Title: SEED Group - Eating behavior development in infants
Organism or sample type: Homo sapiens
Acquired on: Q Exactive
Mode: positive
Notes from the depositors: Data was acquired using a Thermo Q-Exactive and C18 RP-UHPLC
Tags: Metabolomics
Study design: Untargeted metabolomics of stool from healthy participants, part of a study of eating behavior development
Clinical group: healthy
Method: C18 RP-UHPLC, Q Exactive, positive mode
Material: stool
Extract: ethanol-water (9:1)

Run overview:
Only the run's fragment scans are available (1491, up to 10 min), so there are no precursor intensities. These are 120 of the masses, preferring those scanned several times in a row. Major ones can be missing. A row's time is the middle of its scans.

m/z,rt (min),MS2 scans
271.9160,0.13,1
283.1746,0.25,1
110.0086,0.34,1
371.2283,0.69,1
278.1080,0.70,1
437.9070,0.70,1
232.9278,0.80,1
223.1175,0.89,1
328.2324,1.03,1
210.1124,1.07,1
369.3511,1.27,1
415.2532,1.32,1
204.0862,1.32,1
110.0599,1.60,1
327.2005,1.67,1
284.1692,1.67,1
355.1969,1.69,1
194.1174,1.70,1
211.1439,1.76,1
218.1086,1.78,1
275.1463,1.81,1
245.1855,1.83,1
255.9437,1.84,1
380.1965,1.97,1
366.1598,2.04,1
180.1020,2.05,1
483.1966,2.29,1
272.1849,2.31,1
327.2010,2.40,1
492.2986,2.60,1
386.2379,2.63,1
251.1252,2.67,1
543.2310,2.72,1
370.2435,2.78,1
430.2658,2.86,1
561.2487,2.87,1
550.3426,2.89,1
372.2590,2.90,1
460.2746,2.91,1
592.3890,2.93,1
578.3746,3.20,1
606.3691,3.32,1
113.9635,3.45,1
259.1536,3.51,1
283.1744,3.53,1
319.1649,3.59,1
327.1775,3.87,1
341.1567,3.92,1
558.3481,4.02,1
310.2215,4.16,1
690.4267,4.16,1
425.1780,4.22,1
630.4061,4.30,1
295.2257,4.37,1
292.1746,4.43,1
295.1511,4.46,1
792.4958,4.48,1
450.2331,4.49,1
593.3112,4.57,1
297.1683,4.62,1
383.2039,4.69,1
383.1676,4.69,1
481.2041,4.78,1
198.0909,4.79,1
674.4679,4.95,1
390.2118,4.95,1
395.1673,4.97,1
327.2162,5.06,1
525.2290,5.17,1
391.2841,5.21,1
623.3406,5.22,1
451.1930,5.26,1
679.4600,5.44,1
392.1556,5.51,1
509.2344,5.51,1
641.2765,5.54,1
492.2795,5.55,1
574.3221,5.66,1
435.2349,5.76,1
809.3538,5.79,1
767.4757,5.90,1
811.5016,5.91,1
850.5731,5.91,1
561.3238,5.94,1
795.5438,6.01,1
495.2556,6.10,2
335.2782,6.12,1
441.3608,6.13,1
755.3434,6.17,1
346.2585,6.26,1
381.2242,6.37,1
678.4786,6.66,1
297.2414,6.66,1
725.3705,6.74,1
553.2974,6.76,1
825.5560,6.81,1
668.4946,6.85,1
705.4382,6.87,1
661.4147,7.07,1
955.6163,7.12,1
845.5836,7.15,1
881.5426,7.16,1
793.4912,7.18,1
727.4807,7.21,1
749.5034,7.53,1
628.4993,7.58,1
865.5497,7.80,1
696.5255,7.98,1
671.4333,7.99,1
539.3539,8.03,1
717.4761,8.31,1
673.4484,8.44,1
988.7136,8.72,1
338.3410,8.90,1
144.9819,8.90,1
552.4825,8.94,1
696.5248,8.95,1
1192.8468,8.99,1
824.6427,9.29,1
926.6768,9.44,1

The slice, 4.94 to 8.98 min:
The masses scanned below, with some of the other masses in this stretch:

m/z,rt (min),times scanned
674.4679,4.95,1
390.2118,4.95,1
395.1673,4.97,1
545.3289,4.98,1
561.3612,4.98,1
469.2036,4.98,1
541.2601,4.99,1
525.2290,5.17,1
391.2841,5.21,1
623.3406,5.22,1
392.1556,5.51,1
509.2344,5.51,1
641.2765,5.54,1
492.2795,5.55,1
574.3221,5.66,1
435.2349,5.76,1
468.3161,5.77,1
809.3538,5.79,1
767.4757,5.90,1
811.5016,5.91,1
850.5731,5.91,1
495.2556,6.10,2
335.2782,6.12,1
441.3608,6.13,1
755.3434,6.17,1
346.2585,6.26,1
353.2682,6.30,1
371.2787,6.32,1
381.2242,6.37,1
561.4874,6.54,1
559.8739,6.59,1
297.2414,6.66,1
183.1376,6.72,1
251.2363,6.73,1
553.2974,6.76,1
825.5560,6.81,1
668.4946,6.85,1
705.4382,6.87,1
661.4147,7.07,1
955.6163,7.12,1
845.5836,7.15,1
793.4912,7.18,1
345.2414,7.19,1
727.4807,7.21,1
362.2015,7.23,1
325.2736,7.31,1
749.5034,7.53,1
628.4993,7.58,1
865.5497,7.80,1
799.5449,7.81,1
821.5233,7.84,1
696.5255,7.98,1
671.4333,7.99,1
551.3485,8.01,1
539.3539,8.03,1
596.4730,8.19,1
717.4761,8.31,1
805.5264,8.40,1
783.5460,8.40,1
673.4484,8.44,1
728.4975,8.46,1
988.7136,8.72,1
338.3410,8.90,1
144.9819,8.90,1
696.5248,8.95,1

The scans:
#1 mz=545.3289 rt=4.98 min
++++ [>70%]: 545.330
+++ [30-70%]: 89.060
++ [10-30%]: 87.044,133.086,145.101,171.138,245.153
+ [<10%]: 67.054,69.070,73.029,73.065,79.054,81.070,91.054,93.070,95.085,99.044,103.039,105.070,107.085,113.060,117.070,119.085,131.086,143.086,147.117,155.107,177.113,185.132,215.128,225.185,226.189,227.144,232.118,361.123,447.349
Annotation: By mass alone: 155.107 C9H15O2+, 147.117 C11H15+, 145.101 C11H13+, 143.086 C11H11+, 131.086 C10H11+, 119.085 C9H11+, 117.070 C9H9+, 107.085 C8H11+, 105.070 C8H9+, 103.039 C4H7O3+, 95.085 C7H11+, 93.070 C7H9+, 91.054 C7H7+, 89.060 C4H9O2+, 87.044 C4H7O2+, 81.070 C6H9+, 79.054 C6H7+, 73.029 C3H5O2+, 69.070 C5H9+, 67.054 C5H7+. Commonly read as 89.060 (polyethylene glycol unit), though other structures fit. Formula candidates: C28H49O10+ 0.15. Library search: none.

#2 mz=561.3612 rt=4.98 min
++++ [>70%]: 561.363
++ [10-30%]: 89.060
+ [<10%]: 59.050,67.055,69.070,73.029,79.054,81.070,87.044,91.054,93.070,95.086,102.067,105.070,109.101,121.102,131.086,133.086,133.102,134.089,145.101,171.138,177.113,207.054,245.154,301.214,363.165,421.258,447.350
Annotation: Likely formula C27H54O10 ([M+Na]+, ion C27H54NaO10+). Another ion of the same compound would help confirm this. Estimated probability 0.74.
Fragment ions:
- 59.050 C3H7O+
- 67.055 C5H7+
- 69.070 C5H9+
- 73.029 C3H5O2+
- 79.054 C6H7+
- 81.070 C6H9+
- 87.044 C4H7O2+
- 89.060 C4H9O2+
- 91.054 C7H7+
- 93.070 C7H9+
- 95.086 C7H11+
- 105.070 C8H9+
- 109.101 C8H13+
- 121.102 C9H13+
- 131.086 C10H11+
- 145.101 C11H13+
- 171.138 C10H19O2+
- 177.113 C8H17O4+
- 245.154 C16H21O2+
- 561.363 precursor

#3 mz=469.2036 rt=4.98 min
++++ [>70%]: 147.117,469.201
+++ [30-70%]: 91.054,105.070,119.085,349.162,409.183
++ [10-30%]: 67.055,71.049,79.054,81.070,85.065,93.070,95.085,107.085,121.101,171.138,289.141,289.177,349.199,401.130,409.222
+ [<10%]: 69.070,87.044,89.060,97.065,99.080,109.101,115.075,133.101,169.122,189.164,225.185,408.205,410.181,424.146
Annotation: Likely formula C21H34O10 ([M+Na]+, ion C21H34NaO10+). Estimated probability 0.89. Class: Carboxylic acids and derivatives.
Fragment ions:
- 67.055 C5H7+
- 69.070 C5H9+
- 71.049 C4H7O+
- 79.054 C6H7+
- 81.070 C6H9+
- 85.065 C5H9O+
- 87.044 C4H7O2+
- 89.060 C4H9O2+
- 91.054 C7H7+
- 93.070 C7H9+
- 95.085 C7H11+
- 97.065 C6H9O+
- 99.080 C6H11O+
- 105.070 C8H9+
- 107.085 C8H11+
- 109.101 C8H13+
- 115.075 C6H11O2+
- 119.085 C9H11+
- 121.101 C9H13+
- 147.117 C11H15+
- 169.122 C10H17O2+
- 171.138 C10H19O2+
- 189.164 C14H21+
- 225.185 C14H25O2+
- 289.141 C15H22NaO4+ loss of C6H12O6
- 289.177 C16H26NaO3+ loss of C5H8O7
- 349.162 C17H26NaO6+ loss of C4H8O4
- 409.183 C19H30NaO8+ loss of C2H4O2
- 469.201 precursor

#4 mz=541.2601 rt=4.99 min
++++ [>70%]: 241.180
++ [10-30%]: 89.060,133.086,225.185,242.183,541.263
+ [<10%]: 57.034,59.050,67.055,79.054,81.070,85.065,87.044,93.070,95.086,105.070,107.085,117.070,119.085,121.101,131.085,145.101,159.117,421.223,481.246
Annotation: Best ion formula, uncertain: C27H41O11+. This scan alone may not settle the call. Estimated probability 0.70.
Fragment ions:
- 57.034 C3H5O+
- 59.050 C3H7O+
- 67.055 C5H7+
- 79.054 C6H7+
- 81.070 C6H9+
- 85.065 C5H9O+
- 87.044 C4H7O2+
- 89.060 C4H9O2+
- 93.070 C7H9+
- 95.086 C7H11+
- 105.070 C8H9+
- 107.085 C8H11+
- 117.070 C9H9+
- 119.085 C9H11+
- 121.101 C9H13+
- 131.085 C10H11+
- 145.101 C11H13+
- 159.117 C12H15+
- 225.185 C14H25O2+
- 241.180 C14H25O3+
- 421.223 C23H33O7+ loss of C4H8O4
- 481.246 C25H37O9+ loss of C2H4O2
- 541.263 precursor

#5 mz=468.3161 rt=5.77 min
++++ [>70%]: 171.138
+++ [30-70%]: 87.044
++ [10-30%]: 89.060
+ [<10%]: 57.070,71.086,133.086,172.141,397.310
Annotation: Likely formula C22H42O9 ([M+NH4]+, ion C22H46NO9+). Estimated probability 0.93.
Candidates for C22H42O9 [M+NH4]+, with the chance of each:
- CCCCC(CC)C(=O)OCCOCCOCCOCCOCCOCCOC(C)=O: 0.05
- CCCCCCCC(=O)OCCOCCOCCOCCOCCOCCC(=O)OC: 0.04
- CCCCCCCC(=O)OCCOCCOCCOCCOCCOCCOC(C)=O: 0.04
- other: 0.87
Fragment ions:
- 57.070 C4H9+
- 71.086 C5H11+
- 87.044 C4H7O2+
- 89.060 C4H9O2+
- 171.138 C10H19O2+

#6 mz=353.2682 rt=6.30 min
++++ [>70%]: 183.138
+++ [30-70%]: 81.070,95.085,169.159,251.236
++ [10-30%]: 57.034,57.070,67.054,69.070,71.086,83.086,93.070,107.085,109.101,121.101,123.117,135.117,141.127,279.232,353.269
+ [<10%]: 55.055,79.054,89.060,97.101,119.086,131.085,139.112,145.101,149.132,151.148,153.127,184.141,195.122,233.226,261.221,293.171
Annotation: Ion formula C21H37O4+; adduct and structure open. Estimated probability 1.00.
Fragment ions:
- 55.055 C4H7+
- 57.034 C3H5O+
- 57.070 C4H9+
- 67.054 C5H7+
- 69.070 C5H9+
- 71.086 C5H11+
- 79.054 C6H7+
- 81.070 C6H9+
- 83.086 C6H11+
- 93.070 C7H9+
- 95.085 C7H11+
- 97.101 C7H13+
- 107.085 C8H11+
- 109.101 C8H13+
- 119.086 C9H11+
- 121.101 C9H13+
- 123.117 C9H15+
- 131.085 C10H11+
- 135.117 C10H15+
- 139.112 C9H15O+
- 141.127 C9H17O+
- 145.101 C11H13+
- 149.132 C11H17+
- 151.148 C11H19+
- 153.127 C10H17O+
- 169.159 C11H21O+ loss of C10H16O3
- 183.138 C11H19O2+ loss of C10H18O2
- 233.226 C17H29+ loss of C4H8O4
- 251.236 C17H31O+ loss of C4H6O3
- 261.221 C18H29O+ loss of C3H8O3
- 279.232 C18H31O2+ loss of C3H6O2
- 353.269 precursor

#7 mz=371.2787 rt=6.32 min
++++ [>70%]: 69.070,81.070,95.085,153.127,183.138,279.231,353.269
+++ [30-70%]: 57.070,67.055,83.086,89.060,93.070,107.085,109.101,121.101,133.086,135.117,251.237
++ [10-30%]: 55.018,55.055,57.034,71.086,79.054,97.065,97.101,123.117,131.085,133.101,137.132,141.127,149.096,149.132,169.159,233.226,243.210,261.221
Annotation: Tentatively the lipid MG 18:2;O (C21H38O5, [M+H]+). Estimated probability 0.63.
Fragment ions:
- 55.018 C3H3O+
- 55.055 C4H7+
- 57.034 C3H5O+
- 57.070 C4H9+
- 67.055 C5H7+
- 69.070 C5H9+
- 71.086 C5H11+
- 79.054 C6H7+
- 81.070 C6H9+
- 83.086 C6H11+
- 93.070 C7H9+
- 95.085 C7H11+
- 97.065 C6H9O+
- 97.101 C7H13+
- 107.085 C8H11+
- 109.101 C8H13+
- 121.101 C9H13+
- 123.117 C9H15+
- 131.085 C10H11+
- 135.117 C10H15+
- 137.132 C10H17+
- 141.127 C9H17O+
- 149.096 C10H13O+
- 149.132 C11H17+
- 153.127 C10H17O+
- 169.159 C11H21O+
- 183.138 C11H19O2+ loss of C10H20O3
- 233.226 C17H29+ loss of C4H10O5
- 243.210 C18H27+
- 251.237 C17H31O+ loss of C4H8O4
- 261.221 C18H29O+
- 279.231 C18H31O2+ loss of C3H8O3
- 353.269 C21H37O4+ loss of H2O

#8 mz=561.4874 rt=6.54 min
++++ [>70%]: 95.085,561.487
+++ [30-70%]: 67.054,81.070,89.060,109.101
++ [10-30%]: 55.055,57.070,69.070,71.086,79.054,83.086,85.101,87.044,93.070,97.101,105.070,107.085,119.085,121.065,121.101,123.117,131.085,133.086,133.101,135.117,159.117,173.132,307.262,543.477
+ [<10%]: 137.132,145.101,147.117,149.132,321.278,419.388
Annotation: Ion formula C36H65O4+; adduct and structure open. Estimated probability 1.00.
Fragment ions:
- 55.055 C4H7+
- 57.070 C4H9+
- 67.054 C5H7+
- 69.070 C5H9+
- 71.086 C5H11+
- 79.054 C6H7+
- 81.070 C6H9+
- 83.086 C6H11+
- 85.101 C6H13+
- 87.044 C4H7O2+
- 93.070 C7H9+
- 95.085 C7H11+
- 97.101 C7H13+
- 105.070 C8H9+
- 107.085 C8H11+
- 109.101 C8H13+
- 119.085 C9H11+
- 121.065 C8H9O+
- 121.101 C9H13+
- 123.117 C9H15+
- 131.085 C10H11+
- 135.117 C10H15+
- 137.132 C10H17+
- 145.101 C11H13+
- 147.117 C11H15+
- 149.132 C11H17+
- 159.117 C12H15+
- 173.132 C13H17+
- 307.262 C20H35O2+
- 321.278 C21H37O2+
- 419.388 C28H51O2+ loss of C8H14O2
- 543.477 C36H63O3+ loss of H2O
- 561.487 precursor

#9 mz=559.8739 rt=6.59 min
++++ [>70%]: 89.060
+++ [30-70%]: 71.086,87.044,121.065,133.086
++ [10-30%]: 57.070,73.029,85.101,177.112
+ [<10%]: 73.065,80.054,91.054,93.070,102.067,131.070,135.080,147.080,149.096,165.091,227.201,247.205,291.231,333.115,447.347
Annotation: By mass alone: 93.070 C7H9+, 89.060 C4H9O2+, 87.044 C4H7O2+, 85.101 C6H13+, 73.029 C3H5O2+, 71.086 C5H11+, 57.070 C4H9+. Commonly read as 89.060 (polyethylene glycol unit), though other structures fit. Formula: undetermined. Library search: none.

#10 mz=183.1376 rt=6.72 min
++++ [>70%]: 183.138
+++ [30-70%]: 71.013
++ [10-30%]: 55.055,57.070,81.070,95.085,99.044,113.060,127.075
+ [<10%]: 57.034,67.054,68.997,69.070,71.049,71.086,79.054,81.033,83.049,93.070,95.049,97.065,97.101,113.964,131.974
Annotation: Likely formula C11H18O2 ([M+H]+, ion C11H19O2+). Estimated probability 0.96.
Candidates for C11H18O2 [M+H]+, with the chance of each:
- 2-hexyl-2,3-dihydropyran-4-one, CCCCCCC1CC(=O)C=CO1: 0.18
- 4-hexyl-3-hydroxycyclopent-2-en-1-one, CCCCCCC1CC(=O)C=C1O: 0.04
- 3-methyl-2-pentyl-2,3-dihydropyran-4-one, CCCCCC1OC=CC(=O)C1C: 0.04
- 2-methyl-2-pentyl-3H-pyran-4-one, CCCCCC1(C)CC(=O)C=CO1: 0.04
- other: 0.70
Fragment ions:
- 55.055 C4H7+ loss of C7H12O2
- 57.034 C3H5O+ loss of C8H14O
- 57.070 C4H9+ loss of C7H10O2
- 67.054 C5H7+ loss of C6H12O2
- 68.997 C3HO2+ loss of C8H18
- 69.070 C5H9+ loss of C6H10O2
- 71.013 C3H3O2+ loss of C8H16
- 71.049 C4H7O+ loss of C7H12O
- 71.086 C5H11+ loss of C6H8O2
- 79.054 C6H7+ loss of C5H12O2
- 81.033 C5H5O+ loss of C6H14O
- 81.070 C6H9+ loss of C5H10O2
- 83.049 C5H7O+ loss of C6H12O
- 93.070 C7H9+ loss of C4H10O2
- 95.049 C6H7O+ loss of C5H12O
- 95.085 C7H11+ loss of C4H8O2
- 97.065 C6H9O+ loss of C5H10O
- 97.101 C7H13+ loss of C4H6O2
- 99.044 C5H7O2+ loss of C6H12
- 113.060 C6H9O2+ loss of C5H10
- 127.075 C7H11O2+ loss of C4H8
- 183.138 precursor

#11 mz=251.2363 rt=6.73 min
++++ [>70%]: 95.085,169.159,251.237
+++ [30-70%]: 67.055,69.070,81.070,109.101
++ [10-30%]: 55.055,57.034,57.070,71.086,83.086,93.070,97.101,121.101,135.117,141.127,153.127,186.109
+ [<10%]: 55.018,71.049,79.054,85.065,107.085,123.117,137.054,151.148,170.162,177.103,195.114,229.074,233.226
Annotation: Ion formula C17H31O+; adduct and structure open. Estimated probability 1.00. Class: Organooxygen compounds.
Fragment ions:
- 55.018 C3H3O+ loss of C14H28
- 55.055 C4H7+ loss of C13H24O
- 57.034 C3H5O+ loss of C14H26
- 57.070 C4H9+ loss of C13H22O
- 67.055 C5H7+ loss of C12H24O
- 69.070 C5H9+ loss of C12H22O
- 71.049 C4H7O+ loss of C13H24
- 71.086 C5H11+ loss of C12H20O
- 79.054 C6H7+ loss of C11H24O
- 81.070 C6H9+ loss of C11H22O
- 83.086 C6H11+ loss of C11H20O
- 85.065 C5H9O+ loss of C12H22
- 93.070 C7H9+ loss of C10H22O
- 95.085 C7H11+ loss of C10H20O
- 97.101 C7H13+ loss of C10H18O
- 107.085 C8H11+ loss of C9H20O
- 109.101 C8H13+ loss of C9H18O
- 121.101 C9H13+ loss of C8H18O
- 123.117 C9H15+ loss of C8H16O
- 135.117 C10H15+ loss of C7H16O
- 141.127 C9H17O+ loss of C8H14
- 151.148 C11H19+ loss of C6H12O
- 153.127 C10H17O+ loss of C7H14
- 169.159 C11H21O+ loss of C6H10
- 233.226 C17H29+ loss of H2O
- 251.237 precursor

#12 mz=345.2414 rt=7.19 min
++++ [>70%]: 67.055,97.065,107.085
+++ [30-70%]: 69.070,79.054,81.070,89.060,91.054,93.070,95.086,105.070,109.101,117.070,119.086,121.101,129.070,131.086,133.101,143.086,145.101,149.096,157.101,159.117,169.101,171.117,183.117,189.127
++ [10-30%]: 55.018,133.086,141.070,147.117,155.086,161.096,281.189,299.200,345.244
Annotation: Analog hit: Canrenoic acid | CC12CCC(=O)C=C1C=CC1C2CCC2(C)C1CCC2(O)CCC(=O)O | [M+H]+ | delta -13.9793 | +H2 -O. (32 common, 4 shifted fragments) Likely C22H32O3, observed as [M+H]+. Most simply a carbonyl reduced to CH2, position undetermined. The link is tentative.
Fragment ions:
- 55.018 C3H3O+
- 67.055 C5H7+
- 69.070 C5H9+
- 79.054 C6H7+
- 81.070 C6H9+
- 91.054 C7H7+
- 93.070 C7H9+
- 95.086 C7H11+
- 97.065 C6H9O+
- 105.070 C8H9+
- 107.085 C8H11+
- 109.101 C8H13+
- 117.070 C9H9+
- 119.086 C9H11+
- 121.101 C9H13+
- 129.070 C10H9+
- 131.086 C10H11+
- 141.070 C11H9+
- 143.086 C11H11+
- 145.101 C11H13+
- 147.117 C11H15+ loss of C11H18O3
- 149.096 C10H13O+ loss of C12H20O2
- 155.086 C12H11+ loss of C10H22O3
- 157.101 C12H13+ loss of C10H20O3
- 159.117 C12H15+ loss of C10H18O3
- 161.096 C11H13O+ loss of C11H20O2
- 169.101 C13H13+ loss of C9H20O3
- 171.117 C13H15+ loss of C9H18O3
- 183.117 C14H15+ loss of C8H18O3
- 345.244 precursor

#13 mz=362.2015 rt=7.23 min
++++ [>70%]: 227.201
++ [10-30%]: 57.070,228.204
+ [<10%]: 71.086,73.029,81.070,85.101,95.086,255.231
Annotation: By mass alone: 95.086 C7H11+, 73.029 C3H5O2+, 71.086 C5H11+, 57.070 C4H9+. Formula: undetermined. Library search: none.

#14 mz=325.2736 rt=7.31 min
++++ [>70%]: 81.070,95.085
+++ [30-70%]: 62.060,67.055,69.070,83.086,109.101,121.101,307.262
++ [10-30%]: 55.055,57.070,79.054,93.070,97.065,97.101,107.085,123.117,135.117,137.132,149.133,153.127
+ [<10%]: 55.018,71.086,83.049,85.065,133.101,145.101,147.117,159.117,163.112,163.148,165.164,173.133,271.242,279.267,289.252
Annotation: Ion formula C20H37O3+; adduct and structure open. Estimated probability 1.00.
Fragment ions:
- 55.018 C3H3O+
- 55.055 C4H7+
- 57.070 C4H9+
- 67.055 C5H7+
- 69.070 C5H9+
- 71.086 C5H11+
- 79.054 C6H7+
- 81.070 C6H9+
- 83.049 C5H7O+
- 83.086 C6H11+
- 85.065 C5H9O+
- 93.070 C7H9+
- 95.085 C7H11+
- 97.065 C6H9O+
- 97.101 C7H13+
- 107.085 C8H11+
- 109.101 C8H13+
- 121.101 C9H13+
- 123.117 C9H15+
- 135.117 C10H15+ loss of C10H22O3
- 137.132 C10H17+ loss of C10H20O3
- 145.101 C11H13+
- 147.117 C11H15+
- 149.133 C11H17+ loss of C9H20O3
- 153.127 C10H17O+ loss of C10H20O2
- 159.117 C12H15+
- 163.112 C11H15O+
- 163.148 C12H19+ loss of C8H18O3
- 165.164 C12H21+ loss of C8H16O3
- 173.133 C13H17+
- 271.242 C20H31+ loss of 3 H2O
- 279.267 C19H35O+ loss of CH2O2
- 289.252 C20H33O+ loss of 2 H2O
- 307.262 C20H35O2+ loss of H2O

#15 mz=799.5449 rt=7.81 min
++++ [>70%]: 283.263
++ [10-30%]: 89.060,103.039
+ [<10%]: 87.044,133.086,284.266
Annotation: [M+H]+ of C40H78O15; a weak lead is CCCCCCCCCCCCCCCC(=O)OCCOCCOCCOCCOCCOCCOCCOCCOCCOCCOCCOCC(=O)O or something close to it. Estimated probability 0.52.
Fragment ions:
- 87.044 C4H7O2+
- 89.060 C4H9O2+
- 103.039 C4H7O3+
- 283.263 C18H35O2+

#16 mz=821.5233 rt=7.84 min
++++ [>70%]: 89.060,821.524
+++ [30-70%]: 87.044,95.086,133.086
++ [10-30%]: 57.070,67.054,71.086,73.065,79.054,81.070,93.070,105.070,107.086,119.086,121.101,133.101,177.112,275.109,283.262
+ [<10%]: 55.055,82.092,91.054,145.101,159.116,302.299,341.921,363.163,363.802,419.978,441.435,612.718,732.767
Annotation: Appears at about the same time as scan 15, and together they fit one molecule, C40H78O15, as [M+H]+ there and [M+Na]+ here. The ion is then C40H78NaO15+.
Fragment ions:
- 55.055 C4H7+
- 57.070 C4H9+
- 67.054 C5H7+
- 71.086 C5H11+
- 73.065 C4H9O+
- 79.054 C6H7+
- 81.070 C6H9+
- 87.044 C4H7O2+
- 89.060 C4H9O2+
- 91.054 C7H7+
- 93.070 C7H9+
- 95.086 C7H11+
- 105.070 C8H9+
- 107.086 C8H11+
- 119.086 C9H11+
- 121.101 C9H13+
- 145.101 C11H13+
- 177.112 C8H17O4+
- 275.109 C10H20NaO7+
- 283.262 C18H35O2+
- 821.524 precursor

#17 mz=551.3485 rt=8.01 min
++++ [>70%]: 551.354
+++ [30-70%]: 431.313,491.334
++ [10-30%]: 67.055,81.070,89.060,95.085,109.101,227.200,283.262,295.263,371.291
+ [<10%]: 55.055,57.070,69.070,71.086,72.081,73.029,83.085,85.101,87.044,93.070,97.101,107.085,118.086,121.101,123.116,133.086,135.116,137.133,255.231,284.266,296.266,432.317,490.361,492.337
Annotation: By mass alone: 137.133 C10H17+, 135.116 C10H15+, 123.116 C9H15+, 121.101 C9H13+, 118.086 C5H12NO2+, 109.101 C8H13+, 107.085 C8H11+, 97.101 C7H13+, 95.085 C7H11+, 93.070 C7H9+, 89.060 C4H9O2+, 87.044 C4H7O2+, 85.101 C6H13+, 83.085 C6H11+, 81.070 C6H9+, 73.029 C3H5O2+, 72.081 C4H10N+, 71.086 C5H11+, 69.070 C5H9+, 67.055 C5H7+, 57.070 C4H9+, 55.055 C4H7+. Commonly read as 89.060 (polyethylene glycol unit), though other structures fit. Formula: undetermined. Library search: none.

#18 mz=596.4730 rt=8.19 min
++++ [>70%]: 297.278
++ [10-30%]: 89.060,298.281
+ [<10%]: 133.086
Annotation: Likely formula C31H62O9 ([M+NH4]+, ion C31H66NO9+). Estimated probability 0.91.
Candidates for C31H62O9 [M+NH4]+, with the chance of each:
- CCCCCCCCCCCCCCCCC(=O)OCCOCCOCCOCCOCCOCCOCCO (in silico): 0.20
- other: 0.80
Fragment ions:
- 297.278 C19H37O2+

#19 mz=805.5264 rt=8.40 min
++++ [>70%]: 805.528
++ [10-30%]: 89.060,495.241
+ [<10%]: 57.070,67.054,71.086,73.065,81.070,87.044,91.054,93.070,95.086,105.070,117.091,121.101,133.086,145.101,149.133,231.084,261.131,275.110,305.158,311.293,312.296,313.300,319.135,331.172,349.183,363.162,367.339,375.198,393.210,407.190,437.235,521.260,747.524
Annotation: Likely formula C40H78O14 ([M+Na]+, ion C40H78NaO14+). Estimated probability 0.93.
Candidates for C40H78O14 [M+Na]+, with the chance of each:
- CCCCCCCCCCCCCCCCCC(=O)OCCOCCOCCOCCOCCOCCOCCOCCOCCOCCOCC(=O)O: 0.48
- other: 0.52
Fragment ions:
- 57.070 C4H9+
- 67.054 C5H7+
- 71.086 C5H11+
- 73.065 C4H9O+
- 81.070 C6H9+
- 87.044 C4H7O2+
- 89.060 C4H9O2+
- 91.054 C7H7+
- 93.070 C7H9+
- 95.086 C7H11+
- 105.070 C8H9+
- 117.091 C6H13O2+
- 121.101 C9H13+
- 145.101 C11H13+
- 149.133 C11H17+
- 231.084 C8H16NaO6+
- 261.131 C10H22NaO6+
- 275.110 C10H20NaO7+
- 311.293 C20H39O2+
- 319.135 C12H24NaO8+
- 331.172 C14H28NaO7+
- 349.183 C14H30NaO8+
- 363.162 C14H28NaO9+
- 375.198 C16H32NaO8+
- 805.528 precursor

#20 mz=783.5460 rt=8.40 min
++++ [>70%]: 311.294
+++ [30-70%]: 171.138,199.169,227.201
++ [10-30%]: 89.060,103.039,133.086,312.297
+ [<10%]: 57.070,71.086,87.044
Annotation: Appears at about the same time as scan 19, and the two masses fit one molecule, C40H78O14, as [M+Na]+ there and [M+H]+ here. [M+H]+ of C40H78O14; a weak lead is CCCCCCCCCCCCCCCCCC(=O)OCCOCCOCCOCCOCCOCCOCCOCCOCCOCCOCC(=O)O or something close to it. Estimated probability 0.57.
Fragment ions:
- 57.070 C4H9+
- 71.086 C5H11+
- 87.044 C4H7O2+
- 89.060 C4H9O2+
- 103.039 C4H7O3+
- 171.138 C10H19O2+
- 199.169 C12H23O2+
- 227.201 C14H27O2+
- 311.294 C20H39O2+

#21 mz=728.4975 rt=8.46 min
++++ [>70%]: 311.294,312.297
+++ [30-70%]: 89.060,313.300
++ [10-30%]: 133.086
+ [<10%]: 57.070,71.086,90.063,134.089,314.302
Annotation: Best ion formula, uncertain: C38H76KNO7P+. Another ion of the same compound would help confirm this. Estimated probability 0.54.
Fragment ions:
- 57.070 C4H9+
- 71.086 C5H11+
- 311.294 C20H39O2+

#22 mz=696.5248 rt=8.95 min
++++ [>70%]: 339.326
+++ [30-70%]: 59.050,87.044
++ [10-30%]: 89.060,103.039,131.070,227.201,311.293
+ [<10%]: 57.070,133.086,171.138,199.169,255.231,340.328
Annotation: Likely formula C36H70O11 ([M+NH4]+, ion C36H74NO11+). Estimated probability 0.95.
Candidates for C36H70O11 [M+NH4]+, with the chance of each:
- CCCCCCCCCCCCCCCCCC(=O)OCCOCCOCCOCCOCCOCCOCCOCCC(=O)OC: 0.12
- CCCCCCCCCCCCCCCCCC(=O)OCCOCCOCCOCCOCCOCCOCCOCC(=O)OCC (in silico): 0.03
- other: 0.85
Fragment ions:
- 57.070 C4H9+
- 59.050 C3H7O+
- 87.044 C4H7O2+
- 89.060 C4H9O2+
- 103.039 C4H7O3+
- 131.070 C6H11O3+
- 171.138 C10H19O2+
- 199.169 C12H23O2+
- 227.201 C14H27O2+
- 255.231 C16H31O2+
- 311.293 C20H39O2+
- 339.326 C22H43O2+

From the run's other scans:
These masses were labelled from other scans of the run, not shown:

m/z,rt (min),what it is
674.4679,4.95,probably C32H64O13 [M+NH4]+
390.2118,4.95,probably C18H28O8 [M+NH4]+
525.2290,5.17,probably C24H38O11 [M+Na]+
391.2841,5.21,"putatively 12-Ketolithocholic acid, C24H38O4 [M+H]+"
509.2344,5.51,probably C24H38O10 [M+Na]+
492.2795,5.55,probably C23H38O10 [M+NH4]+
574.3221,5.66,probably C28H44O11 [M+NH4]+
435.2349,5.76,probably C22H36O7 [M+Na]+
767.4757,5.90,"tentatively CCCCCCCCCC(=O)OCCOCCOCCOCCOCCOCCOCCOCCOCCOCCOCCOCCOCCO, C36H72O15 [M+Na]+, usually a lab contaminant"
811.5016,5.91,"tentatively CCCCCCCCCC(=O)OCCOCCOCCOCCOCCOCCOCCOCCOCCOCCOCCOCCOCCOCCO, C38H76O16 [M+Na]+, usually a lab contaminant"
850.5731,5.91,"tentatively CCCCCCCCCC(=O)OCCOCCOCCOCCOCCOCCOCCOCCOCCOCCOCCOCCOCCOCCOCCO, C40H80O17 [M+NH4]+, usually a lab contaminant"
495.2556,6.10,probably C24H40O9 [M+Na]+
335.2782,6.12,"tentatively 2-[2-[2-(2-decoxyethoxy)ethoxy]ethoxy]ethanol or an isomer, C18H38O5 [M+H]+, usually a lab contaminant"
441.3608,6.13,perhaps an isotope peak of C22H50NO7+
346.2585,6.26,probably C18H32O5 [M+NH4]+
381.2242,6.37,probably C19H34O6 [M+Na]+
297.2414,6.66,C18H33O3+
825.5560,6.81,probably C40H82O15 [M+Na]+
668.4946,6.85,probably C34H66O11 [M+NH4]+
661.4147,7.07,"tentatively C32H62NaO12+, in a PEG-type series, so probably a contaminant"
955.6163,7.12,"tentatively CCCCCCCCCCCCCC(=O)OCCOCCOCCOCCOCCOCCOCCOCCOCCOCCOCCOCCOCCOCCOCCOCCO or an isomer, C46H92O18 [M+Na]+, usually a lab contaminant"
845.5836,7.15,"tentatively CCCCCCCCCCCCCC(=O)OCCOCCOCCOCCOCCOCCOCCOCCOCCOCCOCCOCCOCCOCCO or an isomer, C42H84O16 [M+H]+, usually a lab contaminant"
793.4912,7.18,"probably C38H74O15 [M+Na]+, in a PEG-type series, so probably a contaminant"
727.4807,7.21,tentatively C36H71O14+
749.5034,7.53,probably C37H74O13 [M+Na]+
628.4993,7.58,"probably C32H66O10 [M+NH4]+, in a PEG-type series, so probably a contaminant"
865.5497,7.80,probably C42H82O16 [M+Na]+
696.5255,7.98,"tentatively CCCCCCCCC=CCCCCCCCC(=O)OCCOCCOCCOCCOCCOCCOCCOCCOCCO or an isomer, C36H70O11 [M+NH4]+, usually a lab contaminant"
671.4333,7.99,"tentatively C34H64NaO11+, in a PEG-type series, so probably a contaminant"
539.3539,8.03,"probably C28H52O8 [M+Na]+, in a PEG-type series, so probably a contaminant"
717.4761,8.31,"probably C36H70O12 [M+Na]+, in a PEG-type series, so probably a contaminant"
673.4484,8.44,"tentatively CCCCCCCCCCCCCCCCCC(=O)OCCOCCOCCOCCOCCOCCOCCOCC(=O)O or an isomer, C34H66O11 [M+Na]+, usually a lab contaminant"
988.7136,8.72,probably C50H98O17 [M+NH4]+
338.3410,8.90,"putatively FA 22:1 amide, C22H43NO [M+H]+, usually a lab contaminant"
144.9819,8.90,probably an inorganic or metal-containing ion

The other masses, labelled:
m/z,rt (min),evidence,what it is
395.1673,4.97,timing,probably [M+Na]+ of the molecule that gives 390.2118 (C18H28O8)
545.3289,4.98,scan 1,not assigned
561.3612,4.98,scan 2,probably C27H54O10 [M+Na]+
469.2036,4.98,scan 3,probably C21H34O10 [M+Na]+
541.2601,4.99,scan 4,tentatively C27H41O11+
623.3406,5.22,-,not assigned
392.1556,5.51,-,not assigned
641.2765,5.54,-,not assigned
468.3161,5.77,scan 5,probably C22H42O9 [M+NH4]+
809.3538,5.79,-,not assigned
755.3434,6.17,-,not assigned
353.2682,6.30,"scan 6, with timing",probably [M+H-H2O]+ of the molecule that gives 371.2787 (tentatively MG 18:2;O)
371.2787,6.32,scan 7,"tentatively MG 18:2;O, C21H38O5 [M+H]+"
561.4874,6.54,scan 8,C36H65O4+
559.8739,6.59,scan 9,not assigned
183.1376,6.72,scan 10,probably C11H18O2 [M+H]+
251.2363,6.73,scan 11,C17H31O+
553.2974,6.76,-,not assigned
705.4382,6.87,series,"likely an ethoxylated polymer, in a series with steps of C2H4O"
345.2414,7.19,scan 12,probably C22H32O3 [M+H]+
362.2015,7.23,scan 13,not assigned
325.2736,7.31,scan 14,C20H37O3+
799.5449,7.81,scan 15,"tentatively CCCCCCCCCCCCCCCC(=O)OCCOCCOCCOCCOCCOCCOCCOCCOCCOCCOCCOCC(=O)O or an isomer, C40H78O15 [M+H]+, usually a lab contaminant"
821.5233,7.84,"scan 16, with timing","probably [M+Na]+ of the molecule that gives 799.5449 (C40H78O15), usually a lab contaminant"
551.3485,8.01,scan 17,not assigned
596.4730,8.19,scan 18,probably C31H62O9 [M+NH4]+
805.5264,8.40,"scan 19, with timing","probably [M+Na]+ of the molecule that gives 783.5460 (C40H78O14), usually a lab contaminant"
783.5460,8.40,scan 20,"tentatively CCCCCCCCCCCCCCCCCC(=O)OCCOCCOCCOCCOCCOCCOCCOCCOCCOCCOCC(=O)O or an isomer, C40H78O14 [M+H]+, usually a lab contaminant"
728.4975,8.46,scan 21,tentatively C38H76KNO7P+
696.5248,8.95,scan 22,probably C36H70O11 [M+NH4]+

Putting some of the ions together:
- At 4.95 min, 2 masses probably come from one molecule, C18H28O8: 390.2118 [M+NH4]+ and 395.1673 [M+Na]+.
- At 6.32 min, 2 masses probably come from one molecule, tentatively MG 18:2;O (C21H38O5): 371.2787 [M+H]+ and 353.2682 [M+H-H2O]+.
- At 7.81 min, 2 masses probably come from one molecule, tentatively CCCCCCCCCCCCCCCC(=O)OCCOCCOCCOCCOCCOCCOCCOCCOCCOCCOCCOCC(=O)O or an isomer (C40H78O15), usually a lab contaminant: 799.5449 [M+H]+ and 821.5233 [M+Na]+.
- At 8.40 min, 2 masses probably come from one molecule, tentatively CCCCCCCCCCCCCCCCCC(=O)OCCOCCOCCOCCOCCOCCOCCOCCOCCOCCOCC(=O)O or an isomer (C40H78O14), usually a lab contaminant: 783.5460 [M+H]+ and 805.5264 [M+Na]+.